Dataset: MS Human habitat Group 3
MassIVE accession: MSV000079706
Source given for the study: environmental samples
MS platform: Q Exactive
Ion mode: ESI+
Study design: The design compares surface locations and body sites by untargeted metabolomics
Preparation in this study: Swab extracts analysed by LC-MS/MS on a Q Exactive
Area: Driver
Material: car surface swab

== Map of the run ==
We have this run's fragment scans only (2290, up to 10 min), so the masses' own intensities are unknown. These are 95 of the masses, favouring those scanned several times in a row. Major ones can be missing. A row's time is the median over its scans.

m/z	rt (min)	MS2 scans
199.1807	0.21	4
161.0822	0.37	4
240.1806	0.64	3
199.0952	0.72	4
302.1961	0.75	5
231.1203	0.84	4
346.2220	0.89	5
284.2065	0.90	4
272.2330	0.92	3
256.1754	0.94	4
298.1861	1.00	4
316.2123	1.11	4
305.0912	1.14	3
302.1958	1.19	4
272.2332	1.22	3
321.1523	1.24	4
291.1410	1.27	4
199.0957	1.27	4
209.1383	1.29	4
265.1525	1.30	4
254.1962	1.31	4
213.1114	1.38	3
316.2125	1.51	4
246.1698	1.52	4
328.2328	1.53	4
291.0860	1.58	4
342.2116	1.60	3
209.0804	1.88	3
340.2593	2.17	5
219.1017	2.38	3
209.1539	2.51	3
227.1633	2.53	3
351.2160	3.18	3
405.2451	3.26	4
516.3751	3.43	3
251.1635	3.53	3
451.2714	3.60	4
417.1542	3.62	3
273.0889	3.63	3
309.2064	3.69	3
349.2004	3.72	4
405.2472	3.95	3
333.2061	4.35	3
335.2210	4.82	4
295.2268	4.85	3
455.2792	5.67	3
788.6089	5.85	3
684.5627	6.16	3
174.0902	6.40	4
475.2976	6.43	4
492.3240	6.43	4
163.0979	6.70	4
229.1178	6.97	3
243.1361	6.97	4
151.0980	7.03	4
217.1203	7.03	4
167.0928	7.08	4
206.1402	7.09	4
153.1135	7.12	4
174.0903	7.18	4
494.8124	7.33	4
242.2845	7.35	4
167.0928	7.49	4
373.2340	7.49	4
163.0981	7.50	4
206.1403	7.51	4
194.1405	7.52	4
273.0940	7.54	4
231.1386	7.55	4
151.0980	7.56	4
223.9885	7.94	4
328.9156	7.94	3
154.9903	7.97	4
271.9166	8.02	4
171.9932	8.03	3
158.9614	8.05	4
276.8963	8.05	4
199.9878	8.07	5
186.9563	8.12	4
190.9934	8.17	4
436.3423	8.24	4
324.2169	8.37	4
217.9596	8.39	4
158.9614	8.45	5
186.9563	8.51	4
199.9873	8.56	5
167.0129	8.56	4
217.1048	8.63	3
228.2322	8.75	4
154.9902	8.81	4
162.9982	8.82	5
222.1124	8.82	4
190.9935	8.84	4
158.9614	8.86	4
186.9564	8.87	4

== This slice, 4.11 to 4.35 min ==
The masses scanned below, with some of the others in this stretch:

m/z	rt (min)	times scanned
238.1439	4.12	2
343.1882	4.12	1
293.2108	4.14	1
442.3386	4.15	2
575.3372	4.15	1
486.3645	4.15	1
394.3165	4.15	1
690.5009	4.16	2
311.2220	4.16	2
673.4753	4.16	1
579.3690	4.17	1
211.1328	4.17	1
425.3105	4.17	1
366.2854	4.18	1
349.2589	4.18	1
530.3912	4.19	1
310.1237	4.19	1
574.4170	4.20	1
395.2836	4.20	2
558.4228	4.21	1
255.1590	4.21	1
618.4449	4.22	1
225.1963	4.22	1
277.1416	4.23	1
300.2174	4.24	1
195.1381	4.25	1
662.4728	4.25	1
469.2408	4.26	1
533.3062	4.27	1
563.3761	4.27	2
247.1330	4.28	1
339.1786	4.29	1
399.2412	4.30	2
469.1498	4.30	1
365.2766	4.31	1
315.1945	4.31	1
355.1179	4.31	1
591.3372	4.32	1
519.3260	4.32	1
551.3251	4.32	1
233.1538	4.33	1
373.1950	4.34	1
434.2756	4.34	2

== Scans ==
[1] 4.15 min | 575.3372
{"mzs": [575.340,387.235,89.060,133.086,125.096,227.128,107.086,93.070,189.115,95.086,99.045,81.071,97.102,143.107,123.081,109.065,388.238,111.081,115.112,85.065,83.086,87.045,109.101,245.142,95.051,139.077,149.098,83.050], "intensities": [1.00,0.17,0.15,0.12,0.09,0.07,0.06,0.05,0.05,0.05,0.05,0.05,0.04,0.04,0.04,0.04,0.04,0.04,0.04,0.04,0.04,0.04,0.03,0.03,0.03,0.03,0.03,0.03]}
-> Low-mass fragments fit 143.107 C8H15O2+, 125.096 C8H13O+, 123.081 C8H11O+, 115.112 C7H15O+, 111.081 C7H11O+, 109.101 C8H13+, 109.065 C7H9O+, 107.086 C8H11+, 99.045 C5H7O2+, 97.102 C7H13+, 95.086 C7H11+, 93.070 C7H9+, 89.060 C4H9O2+, 87.045 C4H7O2+, 85.065 C5H9O+, 83.086 C6H11+. Often a marker: 89.060 (polyethylene glycol unit); isomers are possible.

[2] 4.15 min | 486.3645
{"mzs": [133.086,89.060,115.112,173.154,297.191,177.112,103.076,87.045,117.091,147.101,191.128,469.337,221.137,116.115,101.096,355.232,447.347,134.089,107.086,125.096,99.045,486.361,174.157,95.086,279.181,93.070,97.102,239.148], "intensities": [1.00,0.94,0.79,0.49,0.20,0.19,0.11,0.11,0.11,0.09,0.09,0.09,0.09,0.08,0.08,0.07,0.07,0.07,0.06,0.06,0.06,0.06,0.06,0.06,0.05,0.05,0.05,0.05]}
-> Likely formula C23H48O9 ([M+NH4]+, ion C23H52NO9+). Class: Organooxygen compounds.
Peak formulas, by exact mass:
87.045: C4H7O2+
89.060: C4H9O2+
93.070: C7H9+
95.086: C7H11+
97.102: C7H13+
99.045: C5H7O2+
101.096: C6H13O+
103.076: C5H11O2+
107.086: C8H11+
115.112: C7H15O+
117.091: C6H13O2+
125.096: C8H13O+
147.101: C7H15O3+
173.154: C10H21O2+
177.112: C8H17O4+
191.128: C9H19O4+
239.148: C10H23O6+
297.191: C13H29O7+
355.232: C16H35O8+
469.337: C23H49O9+
486.361: C23H52NO9+ (precursor)

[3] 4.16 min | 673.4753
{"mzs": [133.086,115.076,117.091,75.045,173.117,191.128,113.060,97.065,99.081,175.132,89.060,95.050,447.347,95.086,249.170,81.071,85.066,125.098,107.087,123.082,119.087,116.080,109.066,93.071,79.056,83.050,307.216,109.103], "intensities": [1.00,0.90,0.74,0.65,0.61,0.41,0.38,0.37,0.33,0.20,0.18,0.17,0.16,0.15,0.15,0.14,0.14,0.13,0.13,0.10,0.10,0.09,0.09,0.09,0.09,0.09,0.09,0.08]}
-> Likely formula C33H68O13 ([M+H]+, ion C33H69O13+).
Chance of each structure for C33H68O13 [M+H]+:
CC(COCC(C)OC(C)COCC(C)OC(C)CO)OCC(O)COCC(C)OCC(C)OC(C)COCC(C)OC(C)CO: 10%
something else: 90%
Peak formulas, by exact mass:
75.045: C3H7O2+
81.071: C6H9+
85.066: C5H9O+
89.060: C4H9O2+
95.050: C6H7O+
95.086: C7H11+
97.065: C6H9O+
99.081: C6H11O+
113.060: C6H9O2+
115.076: C6H11O2+
117.091: C6H13O2+
173.117: C9H17O3+
175.132: C9H19O3+
191.128: C9H19O4+
249.170: C12H25O5+

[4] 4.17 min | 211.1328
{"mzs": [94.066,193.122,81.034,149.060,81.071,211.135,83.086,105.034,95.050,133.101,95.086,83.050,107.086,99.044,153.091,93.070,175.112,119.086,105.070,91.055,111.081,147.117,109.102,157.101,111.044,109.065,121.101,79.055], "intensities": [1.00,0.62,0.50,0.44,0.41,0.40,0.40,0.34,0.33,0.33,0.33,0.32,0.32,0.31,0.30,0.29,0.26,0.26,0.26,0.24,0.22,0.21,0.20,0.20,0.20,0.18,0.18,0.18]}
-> Likely formula C12H18O3 ([M+H]+, ion C12H19O3+).
Peak formulas, by exact mass:
79.055: C6H7+
81.034: C5H5O+
81.071: C6H9+
83.050: C5H7O+
83.086: C6H11+
91.055: C7H7+
93.070: C7H9+
95.050: C6H7O+
95.086: C7H11+
99.044: C5H7O2+
105.034: C7H5O+
105.070: C8H9+
107.086: C8H11+
109.065: C7H9O+
109.102: C8H13+
111.044: C6H7O2+
111.081: C7H11O+
119.086: C9H11+
121.101: C9H13+
147.117: C11H15+
149.060: C9H9O2+
153.091: C9H13O2+
157.101: C12H13+
175.112: C12H15O+
193.122: C12H17O2+
211.135: C12H19O3+ (precursor)

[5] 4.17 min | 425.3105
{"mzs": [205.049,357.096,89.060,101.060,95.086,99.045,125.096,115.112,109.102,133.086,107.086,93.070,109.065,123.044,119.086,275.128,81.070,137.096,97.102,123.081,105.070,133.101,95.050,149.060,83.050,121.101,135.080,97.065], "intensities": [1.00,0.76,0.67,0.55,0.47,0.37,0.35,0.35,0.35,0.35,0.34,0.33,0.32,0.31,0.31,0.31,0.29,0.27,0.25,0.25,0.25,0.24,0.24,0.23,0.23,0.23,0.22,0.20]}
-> The ion is C21H45O8+. This ion alone may not settle the call.
Peak formulas, by exact mass:
81.070: C6H9+
83.050: C5H7O+
89.060: C4H9O2+
93.070: C7H9+
95.050: C6H7O+
95.086: C7H11+
97.065: C6H9O+
97.102: C7H13+
99.045: C5H7O2+
101.060: C5H9O2+
105.070: C8H9+
107.086: C8H11+
109.065: C7H9O+
109.102: C8H13+
115.112: C7H15O+
119.086: C9H11+
121.101: C9H13+
123.044: C7H7O2+
123.081: C8H11O+
125.096: C8H13O+
135.080: C9H11O+
137.096: C9H13O+
149.060: C9H9O2+

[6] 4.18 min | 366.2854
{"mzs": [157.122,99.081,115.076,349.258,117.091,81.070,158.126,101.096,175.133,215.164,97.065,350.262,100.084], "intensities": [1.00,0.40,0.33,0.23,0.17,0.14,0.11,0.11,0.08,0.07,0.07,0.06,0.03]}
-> Likely formula C18H36O6 ([M+NH4]+, ion C18H40NO6+).
Chance of each structure for C18H36O6 [M+NH4]+:
CC1COC(C)COC(C)COC(C)COC(C)COC(C)CO1: 7%
1,5,9,13,17,21-hexaoxacyclotetracosane, C1COCCCOCCCOCCCOCCCOCCCOC1: 4%
C=CCOCC(C)OCC(C)OCC(C)OCC(C)OCC(C)O: 4%
something else: 85%
Peak formulas, by exact mass:
81.070: C6H9+
97.065: C6H9O+
99.081: C6H11O+
101.096: C6H13O+
115.076: C6H11O2+
117.091: C6H13O2+
157.122: C9H17O2+
175.133: C9H19O3+
349.258: C18H37O6+

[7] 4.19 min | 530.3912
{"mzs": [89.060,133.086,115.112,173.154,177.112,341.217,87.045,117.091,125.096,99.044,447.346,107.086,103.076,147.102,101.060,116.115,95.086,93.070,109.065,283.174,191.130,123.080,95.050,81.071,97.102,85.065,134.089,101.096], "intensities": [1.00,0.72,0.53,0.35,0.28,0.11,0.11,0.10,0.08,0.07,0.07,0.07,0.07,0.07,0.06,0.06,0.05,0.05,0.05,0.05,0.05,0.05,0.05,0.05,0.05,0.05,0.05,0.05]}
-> Likely formula C25H52O10 ([M+NH4]+, ion C25H56NO10+).
Peak formulas, by exact mass:
81.071: C6H9+
85.065: C5H9O+
87.045: C4H7O2+
89.060: C4H9O2+
93.070: C7H9+
95.050: C6H7O+
95.086: C7H11+
97.102: C7H13+
99.044: C5H7O2+
101.060: C5H9O2+
101.096: C6H13O+
103.076: C5H11O2+
107.086: C8H11+
109.065: C7H9O+
115.112: C7H15O+
117.091: C6H13O2+
123.080: C8H11O+
125.096: C8H13O+
147.102: C7H15O3+
173.154: C10H21O2+
177.112: C8H17O4+
283.174: C12H27O7+
341.217: C15H33O8+

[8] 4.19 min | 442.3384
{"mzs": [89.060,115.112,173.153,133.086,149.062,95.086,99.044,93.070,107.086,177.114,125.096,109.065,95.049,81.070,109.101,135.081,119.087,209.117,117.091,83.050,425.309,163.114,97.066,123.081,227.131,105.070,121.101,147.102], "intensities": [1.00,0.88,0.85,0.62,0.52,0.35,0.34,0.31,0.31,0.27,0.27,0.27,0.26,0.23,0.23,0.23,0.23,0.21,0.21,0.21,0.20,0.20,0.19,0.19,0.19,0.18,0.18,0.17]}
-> The ion is C21H48NO8+. Class: Organooxygen compounds.
Peak formulas, by exact mass:
81.070: C6H9+
83.050: C5H7O+
89.060: C4H9O2+
93.070: C7H9+
95.049: C6H7O+
95.086: C7H11+
99.044: C5H7O2+
105.070: C8H9+
107.086: C8H11+
109.065: C7H9O+
109.101: C8H13+
115.112: C7H15O+
117.091: C6H13O2+
121.101: C9H13+
123.081: C8H11O+
125.096: C8H13O+
135.081: C9H11O+
147.102: C7H15O3+
173.153: C10H21O2+
177.114: C11H15NO+•
209.117: C12H17O3+

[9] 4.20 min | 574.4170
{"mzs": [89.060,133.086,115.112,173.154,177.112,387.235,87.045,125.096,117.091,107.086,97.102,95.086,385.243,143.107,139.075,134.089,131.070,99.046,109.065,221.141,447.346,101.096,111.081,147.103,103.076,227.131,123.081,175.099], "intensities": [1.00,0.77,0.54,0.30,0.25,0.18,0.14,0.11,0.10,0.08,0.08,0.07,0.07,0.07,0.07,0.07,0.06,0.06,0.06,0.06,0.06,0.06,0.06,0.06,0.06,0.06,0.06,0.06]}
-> Ion formula probably C27H60NO11+. This ion alone may not settle the call.
Peak formulas, by exact mass:
87.045: C4H7O2+
89.060: C4H9O2+
95.086: C7H11+
97.102: C7H13+
101.096: C6H13O+
103.076: C5H11O2+
107.086: C8H11+
109.065: C7H9O+
111.081: C7H11O+
115.112: C7H15O+
117.091: C6H13O2+
123.081: C8H11O+
125.096: C8H13O+
131.070: C6H11O3+
139.075: C8H11O2+
143.107: C8H15O2+
173.154: C10H21O2+
177.112: C8H17O4+
385.243: C17H37O9+

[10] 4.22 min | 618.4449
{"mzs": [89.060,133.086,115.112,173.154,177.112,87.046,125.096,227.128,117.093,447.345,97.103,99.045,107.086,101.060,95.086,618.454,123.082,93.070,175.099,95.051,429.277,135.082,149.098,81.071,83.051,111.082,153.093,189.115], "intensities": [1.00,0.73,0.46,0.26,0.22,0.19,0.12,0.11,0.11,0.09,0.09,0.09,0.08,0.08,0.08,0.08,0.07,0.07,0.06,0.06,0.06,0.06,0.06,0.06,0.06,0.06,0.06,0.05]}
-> Ion formula probably C29H64NO12+. This spectrum alone may not be enough to confirm it.
Peak formulas, by exact mass:
89.060: C4H9O2+
93.070: C7H9+
95.086: C7H11+
99.045: C5H7O2+
101.060: C5H9O2+
107.086: C8H11+
115.112: C7H15O+
125.096: C8H13O+
173.154: C10H21O2+
177.112: C8H17O4+
227.128: C12H19O4+

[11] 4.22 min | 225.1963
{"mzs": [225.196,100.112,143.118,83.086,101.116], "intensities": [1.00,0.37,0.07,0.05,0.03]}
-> Best structure, with high confidence: Dicyclohexylurea, O=C(NC1CCCCC1)NC1CCCCC1 (C13H24N2O, [M+H]+). Class: Organic carbonic acids and derivatives.
Chance of each structure for C13H24N2O [M+H]+:
Dicyclohexylurea, O=C(NC1CCCCC1)NC1CCCCC1: 96%
something else: 4%
Peak formulas, by exact mass:
83.086: C6H11+ (*C1CCCCC1)
100.112: C6H14N+ (*NC1CCCCC1)
143.118: C7H15N2O+ (*NC(=O)NC1CCCCC1)
225.196: C13H25N2O+ (precursor)

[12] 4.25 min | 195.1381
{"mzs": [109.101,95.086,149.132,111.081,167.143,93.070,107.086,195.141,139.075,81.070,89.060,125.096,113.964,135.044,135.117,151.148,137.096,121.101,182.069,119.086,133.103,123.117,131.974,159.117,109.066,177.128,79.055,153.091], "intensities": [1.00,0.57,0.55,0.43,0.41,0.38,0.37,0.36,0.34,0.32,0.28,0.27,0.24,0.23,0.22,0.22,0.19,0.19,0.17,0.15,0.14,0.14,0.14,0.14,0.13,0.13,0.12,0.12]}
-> The ion is C12H19O2+.
Peak formulas, by exact mass:
79.055: C6H7+
81.070: C6H9+
93.070: C7H9+
95.086: C7H11+
107.086: C8H11+
109.101: C8H13+
111.081: C7H11O+
119.086: C9H11+
121.101: C9H13+
123.117: C9H15+
125.096: C8H13O+
135.117: C10H15+
137.096: C9H13O+
139.075: C8H11O2+
149.132: C11H17+
151.148: C11H19+
153.091: C9H13O2+
159.117: C12H15+
167.143: C11H19O+
177.128: C12H17O+

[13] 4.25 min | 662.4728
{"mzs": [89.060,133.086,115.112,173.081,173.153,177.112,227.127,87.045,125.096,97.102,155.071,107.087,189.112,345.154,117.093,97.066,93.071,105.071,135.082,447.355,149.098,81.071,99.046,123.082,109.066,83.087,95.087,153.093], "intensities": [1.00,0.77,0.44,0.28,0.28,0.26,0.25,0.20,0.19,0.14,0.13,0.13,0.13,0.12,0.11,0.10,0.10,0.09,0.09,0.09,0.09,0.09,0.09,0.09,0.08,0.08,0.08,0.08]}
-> Low-mass fragments fit 155.071 C8H11O3+, 125.096 C8H13O+, 115.112 C7H15O+, 97.102 C7H13+, 89.060 C4H9O2+, 87.045 C4H7O2+. Often a marker: 89.060 (polyethylene glycol unit); isomers are possible.

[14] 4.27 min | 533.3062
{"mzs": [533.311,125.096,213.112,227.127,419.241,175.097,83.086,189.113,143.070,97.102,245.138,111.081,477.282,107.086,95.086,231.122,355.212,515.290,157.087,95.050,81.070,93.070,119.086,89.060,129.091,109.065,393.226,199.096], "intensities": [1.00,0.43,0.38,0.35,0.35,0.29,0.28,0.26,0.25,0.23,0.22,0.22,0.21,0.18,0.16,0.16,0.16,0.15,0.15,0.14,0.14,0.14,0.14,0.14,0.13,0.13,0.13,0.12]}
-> Low-mass fragments fit 129.091 C7H13O2+, 125.096 C8H13O+, 119.086 C9H11+, 111.081 C7H11O+, 109.065 C7H9O+, 107.086 C8H11+, 97.102 C7H13+, 95.086 C7H11+, 95.050 C6H7O+, 93.070 C7H9+, 89.060 C4H9O2+, 83.086 C6H11+, 81.070 C6H9+. Often a marker: 89.060 (polyethylene glycol unit); isomers are possible.

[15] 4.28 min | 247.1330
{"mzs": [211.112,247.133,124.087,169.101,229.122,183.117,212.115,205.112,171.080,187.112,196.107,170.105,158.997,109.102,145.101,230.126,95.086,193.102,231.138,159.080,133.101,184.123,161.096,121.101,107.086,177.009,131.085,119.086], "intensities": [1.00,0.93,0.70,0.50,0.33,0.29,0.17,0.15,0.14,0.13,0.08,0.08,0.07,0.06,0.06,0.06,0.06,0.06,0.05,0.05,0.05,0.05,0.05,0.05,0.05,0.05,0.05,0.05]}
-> The ion is C15H19O3+.
Peak formulas, by exact mass:
95.086: C7H11+
107.086: C8H11+
109.102: C8H13+
119.086: C9H11+
121.101: C9H13+
131.085: C10H11+
145.101: C11H13+
159.080: C11H11O+
161.096: C11H13O+
169.101: C13H13+
171.080: C12H11O+
183.117: C14H15+
187.112: C13H15O+
193.102: C15H13+
211.112: C15H15O+
229.122: C15H17O2+
247.133: C15H19O3+ (precursor)

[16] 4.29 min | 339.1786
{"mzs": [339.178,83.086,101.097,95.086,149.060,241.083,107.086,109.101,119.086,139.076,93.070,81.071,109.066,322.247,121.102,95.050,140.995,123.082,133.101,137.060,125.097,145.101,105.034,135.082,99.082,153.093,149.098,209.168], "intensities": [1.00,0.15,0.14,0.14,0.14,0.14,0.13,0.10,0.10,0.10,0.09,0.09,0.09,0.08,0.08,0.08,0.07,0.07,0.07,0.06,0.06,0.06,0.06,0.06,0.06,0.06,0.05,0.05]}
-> Likely formula C16H28O6 ([M+Na]+, ion C16H28NaO6+). This ion alone may not settle the call.
Peak formulas, by exact mass:
81.071: C6H9+
83.086: C6H11+
93.070: C7H9+
95.050: C6H7O+
95.086: C7H11+
101.097: C6H13O+
105.034: C7H5O+
107.086: C8H11+
109.101: C8H13+
119.086: C9H11+
121.102: C9H13+
125.097: C8H13O+
137.060: C8H9O2+
139.076: C8H11O2+
145.101: C11H13+
149.060: C9H9O2+
339.178: C16H28NaO6+ (precursor)

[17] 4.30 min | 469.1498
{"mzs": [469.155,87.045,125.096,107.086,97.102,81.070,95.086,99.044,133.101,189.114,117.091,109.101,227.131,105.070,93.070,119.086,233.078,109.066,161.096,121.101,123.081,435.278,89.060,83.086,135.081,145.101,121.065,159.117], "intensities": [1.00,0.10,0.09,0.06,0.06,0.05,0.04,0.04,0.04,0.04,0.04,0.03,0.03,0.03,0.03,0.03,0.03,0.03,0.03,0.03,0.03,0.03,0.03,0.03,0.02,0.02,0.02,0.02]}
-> Low-mass fragments fit 159.117 C12H15+, 145.101 C11H13+, 135.081 C9H11O+, 125.096 C8H13O+, 123.081 C8H11O+, 121.101 C9H13+, 121.065 C8H9O+, 119.086 C9H11+, 117.091 C6H13O2+, 109.101 C8H13+, 107.086 C8H11+, 105.070 C8H9+, 99.044 C5H7O2+, 97.102 C7H13+, 95.086 C7H11+, 93.070 C7H9+, 89.060 C4H9O2+, 87.045 C4H7O2+, 83.086 C6H11+, 81.070 C6H9+. Often a marker: 89.060 (polyethylene glycol unit); isomers are possible.

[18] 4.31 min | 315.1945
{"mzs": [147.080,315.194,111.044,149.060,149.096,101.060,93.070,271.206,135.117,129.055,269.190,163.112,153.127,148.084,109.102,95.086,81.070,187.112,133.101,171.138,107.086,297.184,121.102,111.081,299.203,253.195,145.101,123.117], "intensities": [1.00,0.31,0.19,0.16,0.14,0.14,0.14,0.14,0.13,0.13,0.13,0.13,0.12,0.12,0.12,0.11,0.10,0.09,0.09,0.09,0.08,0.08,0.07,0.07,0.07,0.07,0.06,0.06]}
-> Ion formula probably C20H27O3+.
Peak formulas, by exact mass:
81.070: C6H9+
93.070: C7H9+
95.086: C7H11+
101.060: C5H9O2+
107.086: C8H11+
109.102: C8H13+
111.044: C6H7O2+
111.081: C7H11O+
121.102: C9H13+
123.117: C9H15+
129.055: C6H9O3+
135.117: C10H15+
145.101: C11H13+
147.080: C10H11O+
149.060: C9H9O2+
149.096: C10H13O+
153.127: C10H17O+
163.112: C11H15O+
171.138: C10H19O2+
187.112: C13H15O+
253.195: C19H25+
269.190: C19H25O+
271.206: C19H27O+
315.194: C20H27O3+ (precursor)

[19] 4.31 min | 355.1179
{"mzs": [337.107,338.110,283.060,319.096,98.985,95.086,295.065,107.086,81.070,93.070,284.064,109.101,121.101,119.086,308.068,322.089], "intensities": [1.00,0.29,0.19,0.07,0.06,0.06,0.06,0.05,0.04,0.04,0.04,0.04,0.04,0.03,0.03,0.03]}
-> Likely formula C20H18O6 ([M+H]+, ion C20H19O6+).
Chance of each structure for C20H18O6 [M+H]+:
10-Desoxy-gamma-rhodomycinon, CCC1(O)CCc2c(O)c3c(c(O)c2C1)C(=O)c1cccc(O)c1C3=O: 8%
CCC1(O)CCc2c(O)c3c(c(O)c2C1)C(=O)c1c(O)cccc1C3=O: 4%
something else: 88%
Peak formulas, by exact mass:
81.070: C6H9+
95.086: C7H11+
107.086: C8H11+
283.060: C16H11O5+
319.096: C20H15O4+
337.107: C20H17O5+

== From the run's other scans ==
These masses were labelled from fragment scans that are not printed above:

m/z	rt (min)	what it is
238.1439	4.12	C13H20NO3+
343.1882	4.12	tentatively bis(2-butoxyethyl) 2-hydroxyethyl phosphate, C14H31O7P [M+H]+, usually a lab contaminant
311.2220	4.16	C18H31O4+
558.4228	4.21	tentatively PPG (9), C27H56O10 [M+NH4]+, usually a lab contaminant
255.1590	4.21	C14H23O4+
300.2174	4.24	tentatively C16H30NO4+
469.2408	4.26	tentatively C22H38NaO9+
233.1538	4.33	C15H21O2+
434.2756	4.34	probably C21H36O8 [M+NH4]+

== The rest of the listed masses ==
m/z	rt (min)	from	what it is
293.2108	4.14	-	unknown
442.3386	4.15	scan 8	C21H48NO8+, in a PEG-type series, so probably a contaminant
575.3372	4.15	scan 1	unknown
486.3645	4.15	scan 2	probably C23H48O9 [M+NH4]+, in a PEG-type series, so probably a contaminant
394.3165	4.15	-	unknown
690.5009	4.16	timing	probably [M+NH4]+ of the molecule that gives 673.4753 (C33H68O13)
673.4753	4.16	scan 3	probably C33H68O13 [M+H]+
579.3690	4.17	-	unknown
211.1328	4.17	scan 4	probably C12H18O3 [M+H]+
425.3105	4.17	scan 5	probably C21H45O8+
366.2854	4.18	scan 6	probably C18H36O6 [M+NH4]+
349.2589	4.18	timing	probably [M+H]+ of the molecule that gives 366.2854 (C18H36O6)
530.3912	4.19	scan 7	probably C25H52O10 [M+NH4]+, in a PEG-type series, so probably a contaminant
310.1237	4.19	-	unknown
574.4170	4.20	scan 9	tentatively C27H60NO11+, in a PEG-type series, so probably a contaminant
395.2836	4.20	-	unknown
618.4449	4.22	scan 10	tentatively C29H64NO12+, in a PEG-type series, so probably a contaminant
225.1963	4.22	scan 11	Dicyclohexylurea, C13H24N2O [M+H]+, usually a lab contaminant
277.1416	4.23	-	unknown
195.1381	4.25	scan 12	C12H19O2+
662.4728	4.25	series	probably a PEG-type polymer or detergent, in a series 44.026 Da apart in neutral mass
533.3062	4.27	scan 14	unknown
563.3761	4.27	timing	probably [M+Na]+ of the molecule that gives 558.4228 (tentatively PPG (9)), usually a lab contaminant
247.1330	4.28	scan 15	C15H19O3+
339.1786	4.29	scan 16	probably C16H28O6 [M+Na]+
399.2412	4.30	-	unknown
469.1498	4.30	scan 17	unknown
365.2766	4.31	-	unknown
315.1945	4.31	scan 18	tentatively C20H27O3+
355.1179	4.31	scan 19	probably C20H18O6 [M+H]+
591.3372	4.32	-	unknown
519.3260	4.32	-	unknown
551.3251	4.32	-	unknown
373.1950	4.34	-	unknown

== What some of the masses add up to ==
- At 4.16 min, 2 masses probably come from one molecule, C33H68O13: 673.4753 [M+H]+ and 690.5009 [M+NH4]+.
- At 4.18 min, 2 masses probably come from one molecule, C18H36O6: 366.2854 [M+NH4]+ and 349.2589 [M+H]+.
- At 4.21 min, 2 masses probably come from one molecule, tentatively PPG (9) (C27H56O10), usually a lab contaminant: 558.4228 [M+NH4]+ and 563.3761 [M+Na]+.